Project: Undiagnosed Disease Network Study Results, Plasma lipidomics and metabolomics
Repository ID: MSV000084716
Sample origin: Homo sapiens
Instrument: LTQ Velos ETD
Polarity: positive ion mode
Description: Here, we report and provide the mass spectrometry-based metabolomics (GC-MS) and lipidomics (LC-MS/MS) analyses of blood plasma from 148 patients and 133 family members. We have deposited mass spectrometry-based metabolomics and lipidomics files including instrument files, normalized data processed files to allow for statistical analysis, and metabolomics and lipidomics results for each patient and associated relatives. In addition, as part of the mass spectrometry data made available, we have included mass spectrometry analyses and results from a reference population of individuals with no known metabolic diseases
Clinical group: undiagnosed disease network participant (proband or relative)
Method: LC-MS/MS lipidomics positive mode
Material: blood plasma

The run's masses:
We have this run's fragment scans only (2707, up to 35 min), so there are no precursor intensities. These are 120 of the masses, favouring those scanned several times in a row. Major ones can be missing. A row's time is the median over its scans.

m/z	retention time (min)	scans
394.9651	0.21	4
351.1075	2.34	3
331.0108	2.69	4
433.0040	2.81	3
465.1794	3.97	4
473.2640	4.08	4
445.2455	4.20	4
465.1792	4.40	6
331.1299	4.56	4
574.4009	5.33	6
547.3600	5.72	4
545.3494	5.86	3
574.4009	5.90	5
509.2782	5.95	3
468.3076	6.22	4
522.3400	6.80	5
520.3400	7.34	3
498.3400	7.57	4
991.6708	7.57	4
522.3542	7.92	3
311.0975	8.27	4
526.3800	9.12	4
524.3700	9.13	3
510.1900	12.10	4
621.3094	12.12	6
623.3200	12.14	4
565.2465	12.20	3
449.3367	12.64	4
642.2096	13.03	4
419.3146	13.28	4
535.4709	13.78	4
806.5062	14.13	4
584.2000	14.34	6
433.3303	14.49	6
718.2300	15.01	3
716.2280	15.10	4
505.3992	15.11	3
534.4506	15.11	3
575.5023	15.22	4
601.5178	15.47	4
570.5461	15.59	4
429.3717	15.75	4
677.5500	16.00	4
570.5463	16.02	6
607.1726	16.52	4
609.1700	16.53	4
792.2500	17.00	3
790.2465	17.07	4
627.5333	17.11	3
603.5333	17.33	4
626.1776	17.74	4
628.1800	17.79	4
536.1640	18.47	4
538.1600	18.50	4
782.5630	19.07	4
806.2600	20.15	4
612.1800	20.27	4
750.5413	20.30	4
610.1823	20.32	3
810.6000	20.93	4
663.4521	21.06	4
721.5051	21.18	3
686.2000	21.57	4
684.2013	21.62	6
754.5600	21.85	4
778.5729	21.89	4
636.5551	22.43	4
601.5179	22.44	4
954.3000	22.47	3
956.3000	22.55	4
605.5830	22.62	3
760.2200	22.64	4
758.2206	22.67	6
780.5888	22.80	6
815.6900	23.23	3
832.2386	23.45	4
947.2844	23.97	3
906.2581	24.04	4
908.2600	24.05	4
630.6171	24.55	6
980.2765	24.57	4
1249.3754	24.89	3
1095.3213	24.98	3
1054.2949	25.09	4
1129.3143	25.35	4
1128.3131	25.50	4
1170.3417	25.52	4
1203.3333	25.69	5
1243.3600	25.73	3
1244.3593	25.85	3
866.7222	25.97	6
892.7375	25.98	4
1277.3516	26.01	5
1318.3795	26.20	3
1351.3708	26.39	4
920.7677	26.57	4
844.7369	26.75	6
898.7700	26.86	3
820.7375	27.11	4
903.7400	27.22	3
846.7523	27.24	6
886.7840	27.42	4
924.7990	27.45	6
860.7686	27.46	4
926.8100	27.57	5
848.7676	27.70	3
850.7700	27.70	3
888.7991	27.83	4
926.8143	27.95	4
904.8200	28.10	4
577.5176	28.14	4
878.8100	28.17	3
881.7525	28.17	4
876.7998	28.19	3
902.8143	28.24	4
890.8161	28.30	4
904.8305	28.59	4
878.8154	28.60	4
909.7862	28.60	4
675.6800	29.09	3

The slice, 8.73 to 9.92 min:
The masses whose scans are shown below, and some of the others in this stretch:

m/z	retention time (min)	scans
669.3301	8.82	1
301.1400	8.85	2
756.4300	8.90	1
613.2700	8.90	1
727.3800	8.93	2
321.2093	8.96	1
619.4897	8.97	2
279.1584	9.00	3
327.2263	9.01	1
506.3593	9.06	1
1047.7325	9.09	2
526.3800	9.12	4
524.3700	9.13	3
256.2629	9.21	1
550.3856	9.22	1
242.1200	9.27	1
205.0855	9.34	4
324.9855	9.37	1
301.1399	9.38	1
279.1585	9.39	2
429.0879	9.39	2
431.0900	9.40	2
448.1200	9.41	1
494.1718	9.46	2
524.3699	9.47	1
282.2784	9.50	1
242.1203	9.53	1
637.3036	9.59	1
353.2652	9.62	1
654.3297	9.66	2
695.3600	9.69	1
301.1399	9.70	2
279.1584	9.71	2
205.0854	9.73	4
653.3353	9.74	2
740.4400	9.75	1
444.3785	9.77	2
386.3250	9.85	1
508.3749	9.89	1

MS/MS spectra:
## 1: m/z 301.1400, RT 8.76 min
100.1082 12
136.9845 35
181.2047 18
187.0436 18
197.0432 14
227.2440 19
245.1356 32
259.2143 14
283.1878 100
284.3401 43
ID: Tentative composition C16H22NaO4+. This scan alone may not settle the call. Some main peaks are unassigned, so the spectrum may be mixed.

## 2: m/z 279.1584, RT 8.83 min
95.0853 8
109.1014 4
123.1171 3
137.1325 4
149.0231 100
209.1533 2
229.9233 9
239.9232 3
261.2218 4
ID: Tentatively Dibutyl phthalate, CCCCOC(=O)c1ccccc1C(=O)OCCCC or a related isomer (C16H22O4, [M+H]+). Estimated probability 0.51. Class: Benzene and substituted derivatives.
Peaks: 95.0853 C7H11+; 109.1014 C8H13+; 149.0231 C8H5O3+

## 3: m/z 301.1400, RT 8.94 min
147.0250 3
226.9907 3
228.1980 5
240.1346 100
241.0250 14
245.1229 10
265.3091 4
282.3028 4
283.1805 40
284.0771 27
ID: Tentative composition C16H22NaO4+. This scan alone may not settle the call. Estimated probability 0.80.
Chance of each structure for C16H22O4 [M+Na]+: Dibutyl phthalate, CCCCOC(=O)c1ccccc1C(=O)OCCCC 0.33; something else 0.67
Peaks: 240.1346 C13H20O4+•

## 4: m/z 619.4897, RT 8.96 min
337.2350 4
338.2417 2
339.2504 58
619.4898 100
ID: Tentative composition C36H68NaO6+. This scan alone may not settle the call. Estimated probability 0.88.
Peaks: 337.2350 C18H34NaO4+; 339.2504 C18H36NaO4+; 619.4898 precursor

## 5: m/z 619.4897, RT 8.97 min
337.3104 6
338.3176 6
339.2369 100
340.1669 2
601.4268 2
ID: Tentative composition C36H68NaO6+. This scan alone may not settle the call. Some main peaks are unassigned, so the spectrum may be mixed.

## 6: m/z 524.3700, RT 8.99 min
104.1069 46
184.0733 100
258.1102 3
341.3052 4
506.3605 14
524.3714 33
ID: LPC 18:0, C26H54NO7P, [M+H]+; lysophosphatidylcholine by its class-specific fragments.
Peaks: 104.1069 C5H14NO+; 184.0733 C5H15NO4P+; 506.3605 C26H53NO6P+; 524.3714 precursor

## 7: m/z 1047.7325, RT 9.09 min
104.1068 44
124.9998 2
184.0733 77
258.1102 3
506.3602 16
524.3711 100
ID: Appears at about the same time as scan 6, and the two masses fit one molecule, C26H54NO7P, as [M+H]+ there and [2M+H]+ here. So this ion is probably C52H109N2O14P2+.
Peaks: 104.1068 C5H14NO+; 184.0733 C5H15NO4P+; 506.3602 C26H53NO6P+

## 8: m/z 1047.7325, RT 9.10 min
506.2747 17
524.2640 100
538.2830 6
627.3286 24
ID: Elutes with scan 6, and together they fit one molecule, C26H54NO7P, as [M+H]+ there and [2M+H]+ here. That would make the ion C52H109N2O14P2+.

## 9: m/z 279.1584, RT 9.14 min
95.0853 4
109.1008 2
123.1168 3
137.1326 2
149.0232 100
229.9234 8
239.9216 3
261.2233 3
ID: Tentatively Dibutyl phthalate, CCCCOC(=O)c1ccccc1C(=O)OCCCC or a related isomer (C16H22O4, [M+H]+). Estimated probability 0.51. Class: Benzene and substituted derivatives.
Peaks: 95.0853 C7H11+; 149.0232 C8H5O3+

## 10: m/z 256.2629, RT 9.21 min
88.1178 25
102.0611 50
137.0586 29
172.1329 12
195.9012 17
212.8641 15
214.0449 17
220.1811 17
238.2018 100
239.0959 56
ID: Tentative composition C16H34NO+. Some main peaks are unassigned, so the spectrum may be mixed.

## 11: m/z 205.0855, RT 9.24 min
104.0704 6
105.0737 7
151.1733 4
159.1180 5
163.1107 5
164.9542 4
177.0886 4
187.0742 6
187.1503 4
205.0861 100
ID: Composition C12H13O3+; not identified further. This scan alone may not settle the call.

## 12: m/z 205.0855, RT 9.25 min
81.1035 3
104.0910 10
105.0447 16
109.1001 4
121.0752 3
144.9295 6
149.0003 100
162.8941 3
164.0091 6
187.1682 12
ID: Tentative composition C12H13O3+. This scan alone may not settle the call. Some main peaks are unassigned, so the spectrum may be mixed.

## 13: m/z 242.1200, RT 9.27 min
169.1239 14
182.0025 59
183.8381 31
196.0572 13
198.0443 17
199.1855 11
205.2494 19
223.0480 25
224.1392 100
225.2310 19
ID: Tentative composition C12H20NO2S+. This scan alone may not settle the call. Some main peaks are unassigned, so the spectrum may be mixed.

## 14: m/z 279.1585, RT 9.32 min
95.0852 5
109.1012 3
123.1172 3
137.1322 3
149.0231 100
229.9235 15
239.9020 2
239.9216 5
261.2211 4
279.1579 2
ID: Tentatively Dibutyl phthalate, CCCCOC(=O)c1ccccc1C(=O)OCCCC or a related isomer (C16H22O4, [M+H]+). Estimated probability 0.50. Class: Benzene and substituted derivatives.
Peaks: 95.0852 C7H11+; 149.0231 C8H5O3+; 279.1579 precursor

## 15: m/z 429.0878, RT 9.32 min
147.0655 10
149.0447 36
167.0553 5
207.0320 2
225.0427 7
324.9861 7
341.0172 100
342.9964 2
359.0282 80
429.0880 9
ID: Reads as siloxane background ion. Estimated probability 0.95.

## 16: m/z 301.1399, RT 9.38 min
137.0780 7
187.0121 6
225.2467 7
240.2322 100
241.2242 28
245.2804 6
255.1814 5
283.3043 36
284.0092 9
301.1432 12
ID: Composition C16H22NaO4+; not identified further. Another ion of the same compound would help confirm this. Some main peaks are unassigned, so the spectrum may be mixed.

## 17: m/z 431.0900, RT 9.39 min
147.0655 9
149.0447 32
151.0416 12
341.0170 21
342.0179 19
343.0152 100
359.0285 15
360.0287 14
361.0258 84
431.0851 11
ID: Reads as inorganic or metal-containing ion. This scan alone may not settle the call. Estimated probability 0.78.

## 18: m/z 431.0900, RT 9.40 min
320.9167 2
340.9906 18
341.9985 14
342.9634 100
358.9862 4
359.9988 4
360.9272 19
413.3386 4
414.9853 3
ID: Reads as inorganic or metal-containing ion. This scan alone may not settle the call. Estimated probability 0.78.

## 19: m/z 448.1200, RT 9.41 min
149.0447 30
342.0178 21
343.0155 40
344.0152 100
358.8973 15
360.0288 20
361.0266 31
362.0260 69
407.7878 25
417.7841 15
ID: Fragments with one fitting formula: 149.0447 C5H9O5+. No formula scored well. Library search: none.

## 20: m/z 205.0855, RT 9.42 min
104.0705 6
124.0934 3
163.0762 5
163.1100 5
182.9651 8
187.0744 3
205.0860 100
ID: Tentative composition C12H13O3+.

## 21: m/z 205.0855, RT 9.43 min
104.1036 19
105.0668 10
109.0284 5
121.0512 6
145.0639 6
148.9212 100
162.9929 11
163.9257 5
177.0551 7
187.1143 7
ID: Tentative composition C12H13O3+. This scan alone may not settle the call. Some main peaks are unassigned, so the spectrum may be mixed.

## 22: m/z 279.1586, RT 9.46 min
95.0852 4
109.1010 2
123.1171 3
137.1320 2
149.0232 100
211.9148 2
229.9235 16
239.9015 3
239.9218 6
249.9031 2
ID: Likely formula C16H22O4 ([M+H]+, ion C16H23O4+). Estimated probability 0.87. Class: Benzene and substituted derivatives. This scan alone may not settle the call.
Chance of each structure for C16H22O4 [M+H]+: Dibutyl phthalate, CCCCOC(=O)c1ccccc1C(=O)OCCCC 0.27; Diisobutyl phthalate, CC(C)COC(=O)c1ccccc1C(=O)OCC(C)C 0.07; Octyl hydrogen phthalate, CCCCCCCCOC(=O)c1ccccc1C(=O)O 0.06; something else 0.60
Peaks: 95.0852 C7H11+; 149.0232 C8H5O3+

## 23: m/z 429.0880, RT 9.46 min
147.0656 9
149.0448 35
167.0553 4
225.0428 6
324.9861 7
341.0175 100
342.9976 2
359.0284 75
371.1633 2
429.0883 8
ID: Reads as siloxane background ion. Estimated probability 0.95.

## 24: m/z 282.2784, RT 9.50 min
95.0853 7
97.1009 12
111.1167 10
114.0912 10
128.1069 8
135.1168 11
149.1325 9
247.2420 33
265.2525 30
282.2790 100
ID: A weak lead: FA 18:1 amide, C18H35NO, [M+H]+. Estimated probability 0.50.
Peaks: 95.0853 C7H11+; 97.1009 C7H13+; 111.1167 C8H15+; 114.0912 C6H12NO+; 128.1069 C7H14NO+; 135.1168 C10H15+; 149.1325 C11H17+; 247.2420 C18H31+; 265.2525 C18H33O+; 282.2790 precursor

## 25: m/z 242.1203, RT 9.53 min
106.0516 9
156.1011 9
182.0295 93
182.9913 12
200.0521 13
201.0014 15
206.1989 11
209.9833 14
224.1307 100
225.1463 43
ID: Tentative composition C12H20NO2S+. This scan alone may not settle the call. Some main peaks are unassigned, so the spectrum may be mixed.

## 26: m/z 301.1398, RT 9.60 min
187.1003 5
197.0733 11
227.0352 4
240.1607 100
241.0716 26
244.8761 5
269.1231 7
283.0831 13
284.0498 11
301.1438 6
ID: Composition C16H22NaO4+; not identified further. Another ion of the same compound would help confirm this. Some main peaks are unassigned, so the spectrum may be mixed.

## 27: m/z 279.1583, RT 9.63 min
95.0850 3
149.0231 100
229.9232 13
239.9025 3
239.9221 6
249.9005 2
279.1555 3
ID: Likely formula C16H22O4 ([M+H]+, ion C16H23O4+). Estimated probability 0.92. Class: Benzene and substituted derivatives.
Peaks: 149.0231 C8H5O3+

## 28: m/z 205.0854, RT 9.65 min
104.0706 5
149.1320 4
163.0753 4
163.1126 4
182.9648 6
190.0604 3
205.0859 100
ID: Tentative composition C12H13O3+. This scan alone may not settle the call.

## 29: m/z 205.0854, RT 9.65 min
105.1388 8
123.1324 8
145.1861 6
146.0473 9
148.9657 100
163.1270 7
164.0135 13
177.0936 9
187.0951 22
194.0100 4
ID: Tentative composition C12H13O3+. This scan alone may not settle the call. Some main peaks are unassigned, so the spectrum may be mixed.

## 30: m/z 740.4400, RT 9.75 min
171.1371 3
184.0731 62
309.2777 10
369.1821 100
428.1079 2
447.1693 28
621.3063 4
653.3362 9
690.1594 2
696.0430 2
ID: Candidate ion formulas, none certain: C48H58N3O4+ 0.11. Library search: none.

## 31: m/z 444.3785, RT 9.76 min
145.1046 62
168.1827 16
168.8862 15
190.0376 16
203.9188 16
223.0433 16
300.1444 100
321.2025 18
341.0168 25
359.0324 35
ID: Reads as siloxane background ion. This scan alone may not settle the call. Estimated probability 0.93.

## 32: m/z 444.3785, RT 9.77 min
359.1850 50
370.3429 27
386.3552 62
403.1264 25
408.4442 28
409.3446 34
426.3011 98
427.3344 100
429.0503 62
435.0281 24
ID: Reads as siloxane background ion. This scan alone may not settle the call. Estimated probability 0.93.

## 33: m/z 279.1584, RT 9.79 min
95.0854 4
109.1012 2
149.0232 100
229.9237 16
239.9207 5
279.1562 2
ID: Likely formula C16H22O4 ([M+H]+, ion C16H23O4+). Estimated probability 0.91. Class: Benzene and substituted derivatives.
Peaks: 149.0232 C8H5O3+; 279.1562 precursor

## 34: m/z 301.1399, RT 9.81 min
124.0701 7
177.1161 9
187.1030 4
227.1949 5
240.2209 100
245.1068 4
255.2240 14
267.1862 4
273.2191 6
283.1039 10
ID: Composition C16H22NaO4+; not identified further. Another ion of the same compound would help confirm this. Some main peaks are unassigned, so the spectrum may be mixed.

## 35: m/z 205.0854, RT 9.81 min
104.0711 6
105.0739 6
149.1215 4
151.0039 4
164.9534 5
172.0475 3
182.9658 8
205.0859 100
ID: Tentative composition C12H13O3+. This scan alone may not settle the call.

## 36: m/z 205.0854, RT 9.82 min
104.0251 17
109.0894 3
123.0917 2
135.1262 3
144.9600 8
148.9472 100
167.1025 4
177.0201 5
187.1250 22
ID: Tentative composition C12H13O3+. Some main peaks are unassigned, so the spectrum may be mixed.

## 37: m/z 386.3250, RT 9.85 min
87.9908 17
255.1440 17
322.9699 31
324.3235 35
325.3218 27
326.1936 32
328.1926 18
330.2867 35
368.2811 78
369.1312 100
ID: Tentative composition C22H44NO4+. This scan alone may not settle the call. Some main peaks are unassigned, so the spectrum may be mixed.

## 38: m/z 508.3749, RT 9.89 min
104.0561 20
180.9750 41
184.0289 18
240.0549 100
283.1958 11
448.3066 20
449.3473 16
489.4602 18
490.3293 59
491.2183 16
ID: Tentative composition C26H55NO6P+.

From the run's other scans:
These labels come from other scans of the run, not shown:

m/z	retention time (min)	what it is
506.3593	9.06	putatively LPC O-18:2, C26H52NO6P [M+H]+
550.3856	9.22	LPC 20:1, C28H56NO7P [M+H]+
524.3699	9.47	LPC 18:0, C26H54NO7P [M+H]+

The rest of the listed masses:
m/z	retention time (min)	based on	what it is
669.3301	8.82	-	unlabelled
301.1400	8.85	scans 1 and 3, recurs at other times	tentatively C16H22NaO4+ (the spectrum may be mixed) (perhaps background, or a peak's tail)
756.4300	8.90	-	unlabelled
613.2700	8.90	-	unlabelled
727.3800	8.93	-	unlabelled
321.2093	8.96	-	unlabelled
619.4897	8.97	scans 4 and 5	tentatively C36H68NaO6+
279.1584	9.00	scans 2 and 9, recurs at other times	tentatively Dibutyl phthalate or an isomer, C16H22O4 [M+H]+, usually a lab contaminant (perhaps background, or a peak's tail)
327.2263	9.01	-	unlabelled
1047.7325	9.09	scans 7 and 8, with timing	probably [2M+H]+ of the molecule that gives 524.3700 (LPC 18:0)
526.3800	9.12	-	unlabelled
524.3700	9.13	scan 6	LPC 18:0, C26H54NO7P [M+H]+
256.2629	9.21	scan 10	tentatively C16H34NO+ (the spectrum may be mixed)
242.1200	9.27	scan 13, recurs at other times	tentatively C12H20NO2S+ (the spectrum may be mixed) (perhaps background, or a peak's tail)
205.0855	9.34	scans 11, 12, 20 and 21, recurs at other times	probably C12H13O3+ (perhaps background, or a peak's tail)
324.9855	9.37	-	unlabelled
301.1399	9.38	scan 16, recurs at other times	probably C16H22NaO4+ (the spectrum may be mixed) (perhaps background, or a peak's tail)
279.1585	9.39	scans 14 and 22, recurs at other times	tentatively Dibutyl phthalate or an isomer, C16H22O4 [M+H]+, usually a lab contaminant (perhaps background, or a peak's tail)
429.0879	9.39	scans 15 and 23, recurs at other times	probably a siloxane background ion (perhaps background, or a peak's tail)
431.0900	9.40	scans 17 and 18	probably an inorganic or metal-containing ion
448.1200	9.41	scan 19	unlabelled
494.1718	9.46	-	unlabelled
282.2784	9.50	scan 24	tentatively FA 18:1 amide, C18H35NO [M+H]+, usually a lab contaminant
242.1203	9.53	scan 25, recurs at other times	tentatively C12H20NO2S+ (the spectrum may be mixed) (perhaps background, or a peak's tail)
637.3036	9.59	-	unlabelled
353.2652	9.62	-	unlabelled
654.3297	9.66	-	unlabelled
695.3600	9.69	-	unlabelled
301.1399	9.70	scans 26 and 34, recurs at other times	probably C16H22NaO4+ (the spectrum may be mixed) (perhaps background, or a peak's tail)
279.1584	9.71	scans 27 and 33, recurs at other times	probably C16H22O4 [M+H]+ (perhaps background, or a peak's tail)
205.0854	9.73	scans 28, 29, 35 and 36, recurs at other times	tentatively C12H13O3+ (perhaps background, or a peak's tail)
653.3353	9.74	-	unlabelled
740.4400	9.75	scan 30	unlabelled
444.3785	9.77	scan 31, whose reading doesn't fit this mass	unlabelled
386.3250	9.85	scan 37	tentatively C22H44NO4+ (the spectrum may be mixed)
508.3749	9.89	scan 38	tentatively C26H55NO6P+

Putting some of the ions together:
- At 9.13 min, 2 masses probably come from one molecule, LPC 18:0 (C26H54NO7P): 524.3700 [M+H]+ and 1047.7325 [2M+H]+.